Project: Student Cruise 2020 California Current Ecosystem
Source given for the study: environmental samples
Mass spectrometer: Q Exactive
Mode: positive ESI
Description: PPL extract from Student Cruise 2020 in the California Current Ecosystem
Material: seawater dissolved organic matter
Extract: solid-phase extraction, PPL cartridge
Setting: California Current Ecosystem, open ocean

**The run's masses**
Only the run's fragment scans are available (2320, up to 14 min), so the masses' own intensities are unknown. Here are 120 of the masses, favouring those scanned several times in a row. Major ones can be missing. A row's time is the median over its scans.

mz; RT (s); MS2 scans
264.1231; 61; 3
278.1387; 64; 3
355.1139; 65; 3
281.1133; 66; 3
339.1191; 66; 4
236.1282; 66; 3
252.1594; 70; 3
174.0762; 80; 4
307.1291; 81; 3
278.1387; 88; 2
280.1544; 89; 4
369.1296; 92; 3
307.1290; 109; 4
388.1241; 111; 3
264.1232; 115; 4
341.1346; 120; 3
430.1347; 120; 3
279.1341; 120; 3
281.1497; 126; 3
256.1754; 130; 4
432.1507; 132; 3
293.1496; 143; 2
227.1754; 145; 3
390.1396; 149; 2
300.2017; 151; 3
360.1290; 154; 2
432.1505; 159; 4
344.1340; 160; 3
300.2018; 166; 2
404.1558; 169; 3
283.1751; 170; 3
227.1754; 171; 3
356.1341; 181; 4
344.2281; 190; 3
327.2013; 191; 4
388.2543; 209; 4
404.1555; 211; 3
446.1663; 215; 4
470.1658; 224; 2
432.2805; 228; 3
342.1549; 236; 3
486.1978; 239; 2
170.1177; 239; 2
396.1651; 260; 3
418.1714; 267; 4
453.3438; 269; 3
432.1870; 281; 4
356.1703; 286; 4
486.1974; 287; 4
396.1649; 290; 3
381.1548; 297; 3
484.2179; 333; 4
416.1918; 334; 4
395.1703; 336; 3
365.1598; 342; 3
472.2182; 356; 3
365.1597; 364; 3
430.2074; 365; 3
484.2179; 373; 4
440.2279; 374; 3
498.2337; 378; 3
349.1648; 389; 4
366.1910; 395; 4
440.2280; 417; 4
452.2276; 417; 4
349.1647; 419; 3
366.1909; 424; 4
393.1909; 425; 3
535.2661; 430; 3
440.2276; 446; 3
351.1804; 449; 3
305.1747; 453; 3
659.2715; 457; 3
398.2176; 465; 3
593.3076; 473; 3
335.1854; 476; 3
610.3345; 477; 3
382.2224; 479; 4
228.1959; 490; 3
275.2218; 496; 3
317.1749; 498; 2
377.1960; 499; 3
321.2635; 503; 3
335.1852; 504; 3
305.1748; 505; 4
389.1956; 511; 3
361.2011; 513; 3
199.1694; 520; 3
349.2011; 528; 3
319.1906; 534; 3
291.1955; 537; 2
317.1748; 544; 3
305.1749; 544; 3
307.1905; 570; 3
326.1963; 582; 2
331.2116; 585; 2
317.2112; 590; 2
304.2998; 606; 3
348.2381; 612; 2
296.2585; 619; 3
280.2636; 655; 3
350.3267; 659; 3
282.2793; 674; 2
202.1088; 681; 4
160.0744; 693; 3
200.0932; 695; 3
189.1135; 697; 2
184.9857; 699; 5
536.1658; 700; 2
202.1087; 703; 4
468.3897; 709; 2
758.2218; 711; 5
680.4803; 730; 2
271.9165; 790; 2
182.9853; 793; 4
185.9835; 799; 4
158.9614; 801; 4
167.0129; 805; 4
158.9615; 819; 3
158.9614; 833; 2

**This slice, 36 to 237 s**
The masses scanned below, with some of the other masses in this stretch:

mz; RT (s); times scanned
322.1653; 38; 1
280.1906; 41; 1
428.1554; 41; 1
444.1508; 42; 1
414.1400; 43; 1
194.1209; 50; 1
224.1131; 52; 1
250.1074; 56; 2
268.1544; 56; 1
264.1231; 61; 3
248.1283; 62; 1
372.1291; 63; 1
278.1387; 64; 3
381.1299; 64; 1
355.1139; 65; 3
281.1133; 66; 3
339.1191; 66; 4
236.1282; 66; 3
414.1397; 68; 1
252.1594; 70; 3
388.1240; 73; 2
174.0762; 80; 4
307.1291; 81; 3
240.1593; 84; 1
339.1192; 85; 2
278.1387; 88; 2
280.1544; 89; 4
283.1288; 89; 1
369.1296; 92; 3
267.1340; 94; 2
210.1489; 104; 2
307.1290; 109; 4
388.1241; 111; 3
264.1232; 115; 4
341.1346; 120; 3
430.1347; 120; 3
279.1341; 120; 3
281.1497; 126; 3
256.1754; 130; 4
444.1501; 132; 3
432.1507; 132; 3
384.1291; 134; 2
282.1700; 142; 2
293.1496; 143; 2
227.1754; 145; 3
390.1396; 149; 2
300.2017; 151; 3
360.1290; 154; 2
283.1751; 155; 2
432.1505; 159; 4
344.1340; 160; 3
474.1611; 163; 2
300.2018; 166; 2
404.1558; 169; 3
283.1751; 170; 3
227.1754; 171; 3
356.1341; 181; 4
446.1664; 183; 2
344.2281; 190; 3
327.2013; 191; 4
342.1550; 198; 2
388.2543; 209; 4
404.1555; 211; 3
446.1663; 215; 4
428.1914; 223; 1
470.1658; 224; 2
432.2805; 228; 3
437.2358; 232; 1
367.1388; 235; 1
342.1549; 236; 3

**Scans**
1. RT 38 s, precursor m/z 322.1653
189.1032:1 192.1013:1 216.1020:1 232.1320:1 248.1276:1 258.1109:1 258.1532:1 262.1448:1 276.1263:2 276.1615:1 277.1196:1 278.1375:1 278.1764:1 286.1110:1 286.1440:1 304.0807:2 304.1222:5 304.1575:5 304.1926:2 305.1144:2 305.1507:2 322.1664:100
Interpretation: Tentative composition C17H24NO5+. Another ion of the same compound would help confirm this.

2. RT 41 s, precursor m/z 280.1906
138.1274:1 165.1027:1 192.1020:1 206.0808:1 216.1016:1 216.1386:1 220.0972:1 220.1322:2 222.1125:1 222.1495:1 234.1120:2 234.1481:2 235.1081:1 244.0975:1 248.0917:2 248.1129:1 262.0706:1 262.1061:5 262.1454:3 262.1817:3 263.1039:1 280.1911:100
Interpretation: Tentative composition C16H26NO3+. This scan alone may not settle the call.

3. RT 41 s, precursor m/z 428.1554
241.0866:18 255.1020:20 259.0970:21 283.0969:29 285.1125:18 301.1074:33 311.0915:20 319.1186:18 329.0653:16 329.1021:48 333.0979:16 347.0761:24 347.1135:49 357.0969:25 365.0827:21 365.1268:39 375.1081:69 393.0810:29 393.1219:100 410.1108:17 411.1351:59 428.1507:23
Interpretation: Ion C19H26NO10+, likely [M+NH4]+ of C19H22O10; structure open.

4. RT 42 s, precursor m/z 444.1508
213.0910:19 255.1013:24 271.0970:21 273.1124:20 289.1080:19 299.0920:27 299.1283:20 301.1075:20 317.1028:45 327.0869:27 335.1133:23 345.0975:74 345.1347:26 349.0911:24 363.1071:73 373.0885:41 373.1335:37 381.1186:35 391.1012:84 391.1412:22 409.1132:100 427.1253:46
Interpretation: Ion C19H26NO11+, likely [M+NH4]+ of C19H22O11; structure open.

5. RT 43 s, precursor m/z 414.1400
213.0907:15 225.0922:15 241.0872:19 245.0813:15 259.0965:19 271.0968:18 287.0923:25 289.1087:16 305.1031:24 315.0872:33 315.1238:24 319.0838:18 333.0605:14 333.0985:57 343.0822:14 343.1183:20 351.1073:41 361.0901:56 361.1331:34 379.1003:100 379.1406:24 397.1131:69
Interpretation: Ion C18H24NO10+, likely [M+NH4]+ of C18H20O10; structure open.

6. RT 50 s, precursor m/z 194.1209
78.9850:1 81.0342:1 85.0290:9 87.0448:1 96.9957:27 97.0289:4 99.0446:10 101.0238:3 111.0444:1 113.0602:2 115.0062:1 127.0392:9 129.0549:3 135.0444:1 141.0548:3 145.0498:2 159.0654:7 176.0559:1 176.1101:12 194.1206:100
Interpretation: Losses from the precursor: H2O to 176.1101.

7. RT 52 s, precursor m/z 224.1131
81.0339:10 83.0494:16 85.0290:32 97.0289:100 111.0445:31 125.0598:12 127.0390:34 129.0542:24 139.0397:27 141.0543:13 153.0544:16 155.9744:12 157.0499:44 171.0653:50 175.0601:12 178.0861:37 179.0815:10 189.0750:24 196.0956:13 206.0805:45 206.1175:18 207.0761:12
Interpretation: Ion C8H18NO6+, likely [M+NH4]+ of C8H14O6; structure open.

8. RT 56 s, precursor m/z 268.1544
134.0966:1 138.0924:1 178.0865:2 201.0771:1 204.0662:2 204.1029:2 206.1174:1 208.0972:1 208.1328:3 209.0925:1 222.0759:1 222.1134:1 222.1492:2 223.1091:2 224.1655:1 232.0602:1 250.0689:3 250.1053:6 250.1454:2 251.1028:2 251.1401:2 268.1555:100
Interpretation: Ion formula C14H22NO4+; adduct and structure open. Another ion of the same compound would help confirm this.

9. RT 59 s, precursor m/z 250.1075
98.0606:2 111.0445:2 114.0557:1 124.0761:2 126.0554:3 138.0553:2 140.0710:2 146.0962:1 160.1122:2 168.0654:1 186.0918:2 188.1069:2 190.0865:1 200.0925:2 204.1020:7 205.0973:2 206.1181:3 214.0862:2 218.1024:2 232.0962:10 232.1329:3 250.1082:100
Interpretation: Ion formula C13H16NO4+; adduct and structure open.

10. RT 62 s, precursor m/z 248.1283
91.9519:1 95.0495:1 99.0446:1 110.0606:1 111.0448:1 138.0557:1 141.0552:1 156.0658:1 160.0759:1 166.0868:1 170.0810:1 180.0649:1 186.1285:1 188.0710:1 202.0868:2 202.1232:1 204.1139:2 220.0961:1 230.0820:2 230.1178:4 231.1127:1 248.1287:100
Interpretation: Ion formula C14H18NO3+; adduct and structure open.

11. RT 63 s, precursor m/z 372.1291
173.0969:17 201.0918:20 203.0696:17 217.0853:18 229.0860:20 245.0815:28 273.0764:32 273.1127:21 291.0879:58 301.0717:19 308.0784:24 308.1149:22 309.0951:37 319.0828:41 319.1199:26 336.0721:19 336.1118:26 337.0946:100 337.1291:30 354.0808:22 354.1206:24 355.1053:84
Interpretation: Ion formula C16H22NO9+; adduct and structure open.

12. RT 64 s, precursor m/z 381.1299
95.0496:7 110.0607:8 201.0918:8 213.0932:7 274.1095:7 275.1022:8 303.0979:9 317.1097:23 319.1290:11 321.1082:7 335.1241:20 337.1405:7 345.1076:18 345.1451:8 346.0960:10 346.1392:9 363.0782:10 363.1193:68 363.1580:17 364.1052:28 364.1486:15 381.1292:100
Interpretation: Losses from the precursor: NH3 to 364.1052, CO2 to 337.1405. Small ions: 110.0607 C6H8NO+, 95.0496 C6H7O+.

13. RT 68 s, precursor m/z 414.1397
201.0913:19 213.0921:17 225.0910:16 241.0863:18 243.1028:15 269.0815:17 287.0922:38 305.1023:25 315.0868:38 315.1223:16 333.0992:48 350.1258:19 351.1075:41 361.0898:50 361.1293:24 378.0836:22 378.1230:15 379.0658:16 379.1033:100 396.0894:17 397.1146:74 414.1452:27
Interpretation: Ion C18H24NO10+, likely [M+NH4]+ of C18H20O10; structure open.

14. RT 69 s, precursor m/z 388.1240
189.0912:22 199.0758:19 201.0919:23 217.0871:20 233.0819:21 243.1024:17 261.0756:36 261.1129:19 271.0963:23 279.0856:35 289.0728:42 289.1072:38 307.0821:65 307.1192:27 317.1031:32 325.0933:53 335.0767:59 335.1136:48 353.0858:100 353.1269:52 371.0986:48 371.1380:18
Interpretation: Ion C16H22NO10+, likely [M+NH4]+ of C16H18O10; structure open.

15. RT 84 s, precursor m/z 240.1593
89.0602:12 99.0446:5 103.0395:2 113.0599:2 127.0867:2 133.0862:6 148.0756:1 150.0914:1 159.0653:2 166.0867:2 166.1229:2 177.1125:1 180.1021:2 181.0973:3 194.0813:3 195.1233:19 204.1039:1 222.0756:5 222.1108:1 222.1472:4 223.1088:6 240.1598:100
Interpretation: Tentative composition C13H22NO3+. This spectrum alone may not be enough to confirm it.

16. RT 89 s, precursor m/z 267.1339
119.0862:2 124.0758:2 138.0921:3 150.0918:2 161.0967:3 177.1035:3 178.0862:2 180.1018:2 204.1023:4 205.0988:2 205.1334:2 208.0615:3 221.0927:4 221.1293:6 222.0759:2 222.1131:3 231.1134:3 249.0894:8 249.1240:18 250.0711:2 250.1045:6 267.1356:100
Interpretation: Tentative composition C13H19N2O4+.

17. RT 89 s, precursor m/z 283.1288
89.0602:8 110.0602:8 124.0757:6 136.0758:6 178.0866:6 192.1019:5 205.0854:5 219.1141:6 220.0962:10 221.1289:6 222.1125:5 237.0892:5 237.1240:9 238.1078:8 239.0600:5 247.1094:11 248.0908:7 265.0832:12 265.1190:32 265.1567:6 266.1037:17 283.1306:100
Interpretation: Ion formula C13H19N2O5+; adduct and structure open.

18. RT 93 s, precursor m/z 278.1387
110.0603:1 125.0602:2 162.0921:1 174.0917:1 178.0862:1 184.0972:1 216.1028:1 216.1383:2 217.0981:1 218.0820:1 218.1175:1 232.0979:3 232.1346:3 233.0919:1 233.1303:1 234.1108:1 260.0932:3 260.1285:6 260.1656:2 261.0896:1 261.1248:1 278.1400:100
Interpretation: Ion formula C15H20NO4+; adduct and structure open.

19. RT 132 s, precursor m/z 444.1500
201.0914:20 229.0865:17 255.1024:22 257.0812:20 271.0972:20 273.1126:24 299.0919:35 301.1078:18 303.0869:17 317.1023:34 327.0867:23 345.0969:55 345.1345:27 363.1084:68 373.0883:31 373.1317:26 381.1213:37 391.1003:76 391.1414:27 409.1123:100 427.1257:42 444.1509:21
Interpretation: Ion C19H26NO11+, likely [M+NH4]+ of C19H22O11; structure open.

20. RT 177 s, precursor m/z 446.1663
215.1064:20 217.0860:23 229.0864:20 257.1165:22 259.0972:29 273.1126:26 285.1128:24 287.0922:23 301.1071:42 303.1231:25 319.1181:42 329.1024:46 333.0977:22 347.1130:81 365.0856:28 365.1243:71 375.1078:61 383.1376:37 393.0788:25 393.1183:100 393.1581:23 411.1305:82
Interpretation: Ion C19H28NO11+, likely [M+NH4]+ of C19H24O11; structure open.

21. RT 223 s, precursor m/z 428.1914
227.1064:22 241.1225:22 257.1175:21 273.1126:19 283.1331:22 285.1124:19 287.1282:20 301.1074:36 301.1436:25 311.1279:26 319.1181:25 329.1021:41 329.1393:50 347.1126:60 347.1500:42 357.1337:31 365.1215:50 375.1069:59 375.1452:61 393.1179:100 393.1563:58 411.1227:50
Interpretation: Ion C20H30NO9+, likely [M+NH4]+ of C20H26O9; structure open.

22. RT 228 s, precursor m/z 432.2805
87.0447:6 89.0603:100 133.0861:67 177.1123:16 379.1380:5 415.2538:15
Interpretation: [M+NH4]+ of C18H38O10, probably Nonaethylene glycol, OCCOCCOCCOCCOCCOCCOCCOCCOCCO.
Candidates for C18H38O10 [M+NH4]+, with the chance of each: Nonaethylene glycol, OCCOCCOCCOCCOCCOCCOCCOCCOCCO, p=86% | none of these, p=14%

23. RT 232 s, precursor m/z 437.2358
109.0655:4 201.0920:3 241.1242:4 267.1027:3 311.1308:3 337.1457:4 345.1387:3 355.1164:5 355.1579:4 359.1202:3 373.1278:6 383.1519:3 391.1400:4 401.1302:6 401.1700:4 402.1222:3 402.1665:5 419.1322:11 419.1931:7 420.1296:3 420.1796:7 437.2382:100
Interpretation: Appears at about the same time as scan 22, and the two masses fit one molecule, C18H38O10, as [M+NH4]+ there and [M+Na]+ here. So this ion is probably C18H38NaO10+.

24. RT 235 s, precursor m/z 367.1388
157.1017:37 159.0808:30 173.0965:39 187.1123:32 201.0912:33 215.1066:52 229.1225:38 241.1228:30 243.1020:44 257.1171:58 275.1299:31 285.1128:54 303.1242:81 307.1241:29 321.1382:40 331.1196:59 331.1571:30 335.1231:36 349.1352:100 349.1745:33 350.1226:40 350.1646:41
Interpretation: Losses from the precursor: 2 H2O to 331.1196, CH2O2 + H2O to 303.1242. Small ions: 159.0808 C11H11O+, 157.1017 C12H13+.

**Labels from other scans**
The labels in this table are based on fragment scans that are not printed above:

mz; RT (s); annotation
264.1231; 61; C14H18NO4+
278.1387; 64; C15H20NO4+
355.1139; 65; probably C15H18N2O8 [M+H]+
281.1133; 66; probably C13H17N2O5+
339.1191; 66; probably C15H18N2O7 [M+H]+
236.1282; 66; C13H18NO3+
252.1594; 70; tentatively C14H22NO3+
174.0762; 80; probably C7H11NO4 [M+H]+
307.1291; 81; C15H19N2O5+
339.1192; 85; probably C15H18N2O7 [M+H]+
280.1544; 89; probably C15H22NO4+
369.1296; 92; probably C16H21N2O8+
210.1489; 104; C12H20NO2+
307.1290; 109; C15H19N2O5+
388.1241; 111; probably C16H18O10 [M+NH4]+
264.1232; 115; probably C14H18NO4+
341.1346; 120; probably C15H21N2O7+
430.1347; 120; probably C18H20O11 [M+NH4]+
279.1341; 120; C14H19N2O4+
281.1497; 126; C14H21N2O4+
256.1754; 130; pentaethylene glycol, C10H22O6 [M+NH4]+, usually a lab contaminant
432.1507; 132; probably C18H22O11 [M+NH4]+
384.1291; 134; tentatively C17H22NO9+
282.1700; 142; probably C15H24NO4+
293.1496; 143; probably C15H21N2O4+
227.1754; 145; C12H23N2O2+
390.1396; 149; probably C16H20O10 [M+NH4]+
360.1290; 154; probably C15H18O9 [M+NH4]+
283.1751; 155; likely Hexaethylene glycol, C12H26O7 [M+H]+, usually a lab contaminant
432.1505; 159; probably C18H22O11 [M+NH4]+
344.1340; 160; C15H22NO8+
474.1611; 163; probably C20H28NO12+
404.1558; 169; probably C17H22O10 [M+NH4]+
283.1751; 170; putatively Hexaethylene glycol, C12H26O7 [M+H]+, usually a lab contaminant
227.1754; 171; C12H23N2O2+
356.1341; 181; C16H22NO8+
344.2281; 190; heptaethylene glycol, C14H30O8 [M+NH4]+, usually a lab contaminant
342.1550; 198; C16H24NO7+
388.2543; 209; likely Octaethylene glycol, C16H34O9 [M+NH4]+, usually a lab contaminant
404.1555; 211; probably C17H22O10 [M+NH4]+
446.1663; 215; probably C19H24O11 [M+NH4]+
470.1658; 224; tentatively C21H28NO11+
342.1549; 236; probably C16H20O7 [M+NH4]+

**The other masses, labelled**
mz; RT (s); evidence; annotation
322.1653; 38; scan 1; tentatively C17H24NO5+
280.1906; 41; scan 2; tentatively C16H26NO3+
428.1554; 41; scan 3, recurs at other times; probably C19H22O10 [M+NH4]+ (perhaps background, or a peak's tail)
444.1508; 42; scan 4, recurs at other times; probably C19H22O11 [M+NH4]+ (perhaps background, or a peak's tail)
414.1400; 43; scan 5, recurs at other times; probably C18H20O10 [M+NH4]+ (perhaps background, or a peak's tail)
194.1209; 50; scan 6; unknown
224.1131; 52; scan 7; probably C8H14O6 [M+NH4]+
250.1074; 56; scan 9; C13H16NO4+
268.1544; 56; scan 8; probably C14H22NO4+
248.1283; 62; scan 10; C14H18NO3+
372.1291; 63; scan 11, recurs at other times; C16H22NO9+ (perhaps background, or a peak's tail)
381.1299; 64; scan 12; unknown
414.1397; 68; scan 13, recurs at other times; probably C18H20O10 [M+NH4]+ (perhaps background, or a peak's tail)
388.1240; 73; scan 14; probably C16H18O10 [M+NH4]+
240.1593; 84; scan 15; tentatively C13H22NO3+
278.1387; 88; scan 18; C15H20NO4+
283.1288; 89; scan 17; C13H19N2O5+
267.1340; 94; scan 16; tentatively C13H19N2O4+
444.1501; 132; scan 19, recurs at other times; probably C19H22O11 [M+NH4]+ (perhaps background, or a peak's tail)
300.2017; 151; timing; probably [M+NH4]+ of the molecule that gives 283.1751 (likely Hexaethylene glycol), usually a lab contaminant
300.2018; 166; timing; probably [M+NH4]+ of the molecule that gives 283.1751 (putatively Hexaethylene glycol), usually a lab contaminant
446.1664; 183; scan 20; probably C19H24O11 [M+NH4]+
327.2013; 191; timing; probably [M+H]+ of the molecule that gives 344.2281 (heptaethylene glycol), usually a lab contaminant
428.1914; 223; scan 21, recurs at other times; probably C20H26O9 [M+NH4]+ (perhaps background, or a peak's tail)
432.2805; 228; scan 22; likely Nonaethylene glycol, C18H38O10 [M+NH4]+, usually a lab contaminant
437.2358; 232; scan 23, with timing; probably [M+Na]+ of the molecule that gives 432.2805 (likely Nonaethylene glycol), usually a lab contaminant
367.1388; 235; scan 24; unknown

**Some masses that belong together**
- At 155 s, 2 masses probably come from one molecule, likely Hexaethylene glycol (C12H26O7), usually a lab contaminant: 283.1751 [M+H]+ and 300.2017 [M+NH4]+.
- At 170 s, 2 masses probably come from one molecule, putatively Hexaethylene glycol (C12H26O7), usually a lab contaminant: 283.1751 [M+H]+ and 300.2018 [M+NH4]+.
- At 190 s, 2 masses probably come from one molecule, heptaethylene glycol (C14H30O8), usually a lab contaminant: 344.2281 [M+NH4]+ and 327.2013 [M+H]+.
- At 228 s, 2 masses probably come from one molecule, likely Nonaethylene glycol (C18H38O10), usually a lab contaminant: 432.2805 [M+NH4]+ and 437.2358 [M+Na]+.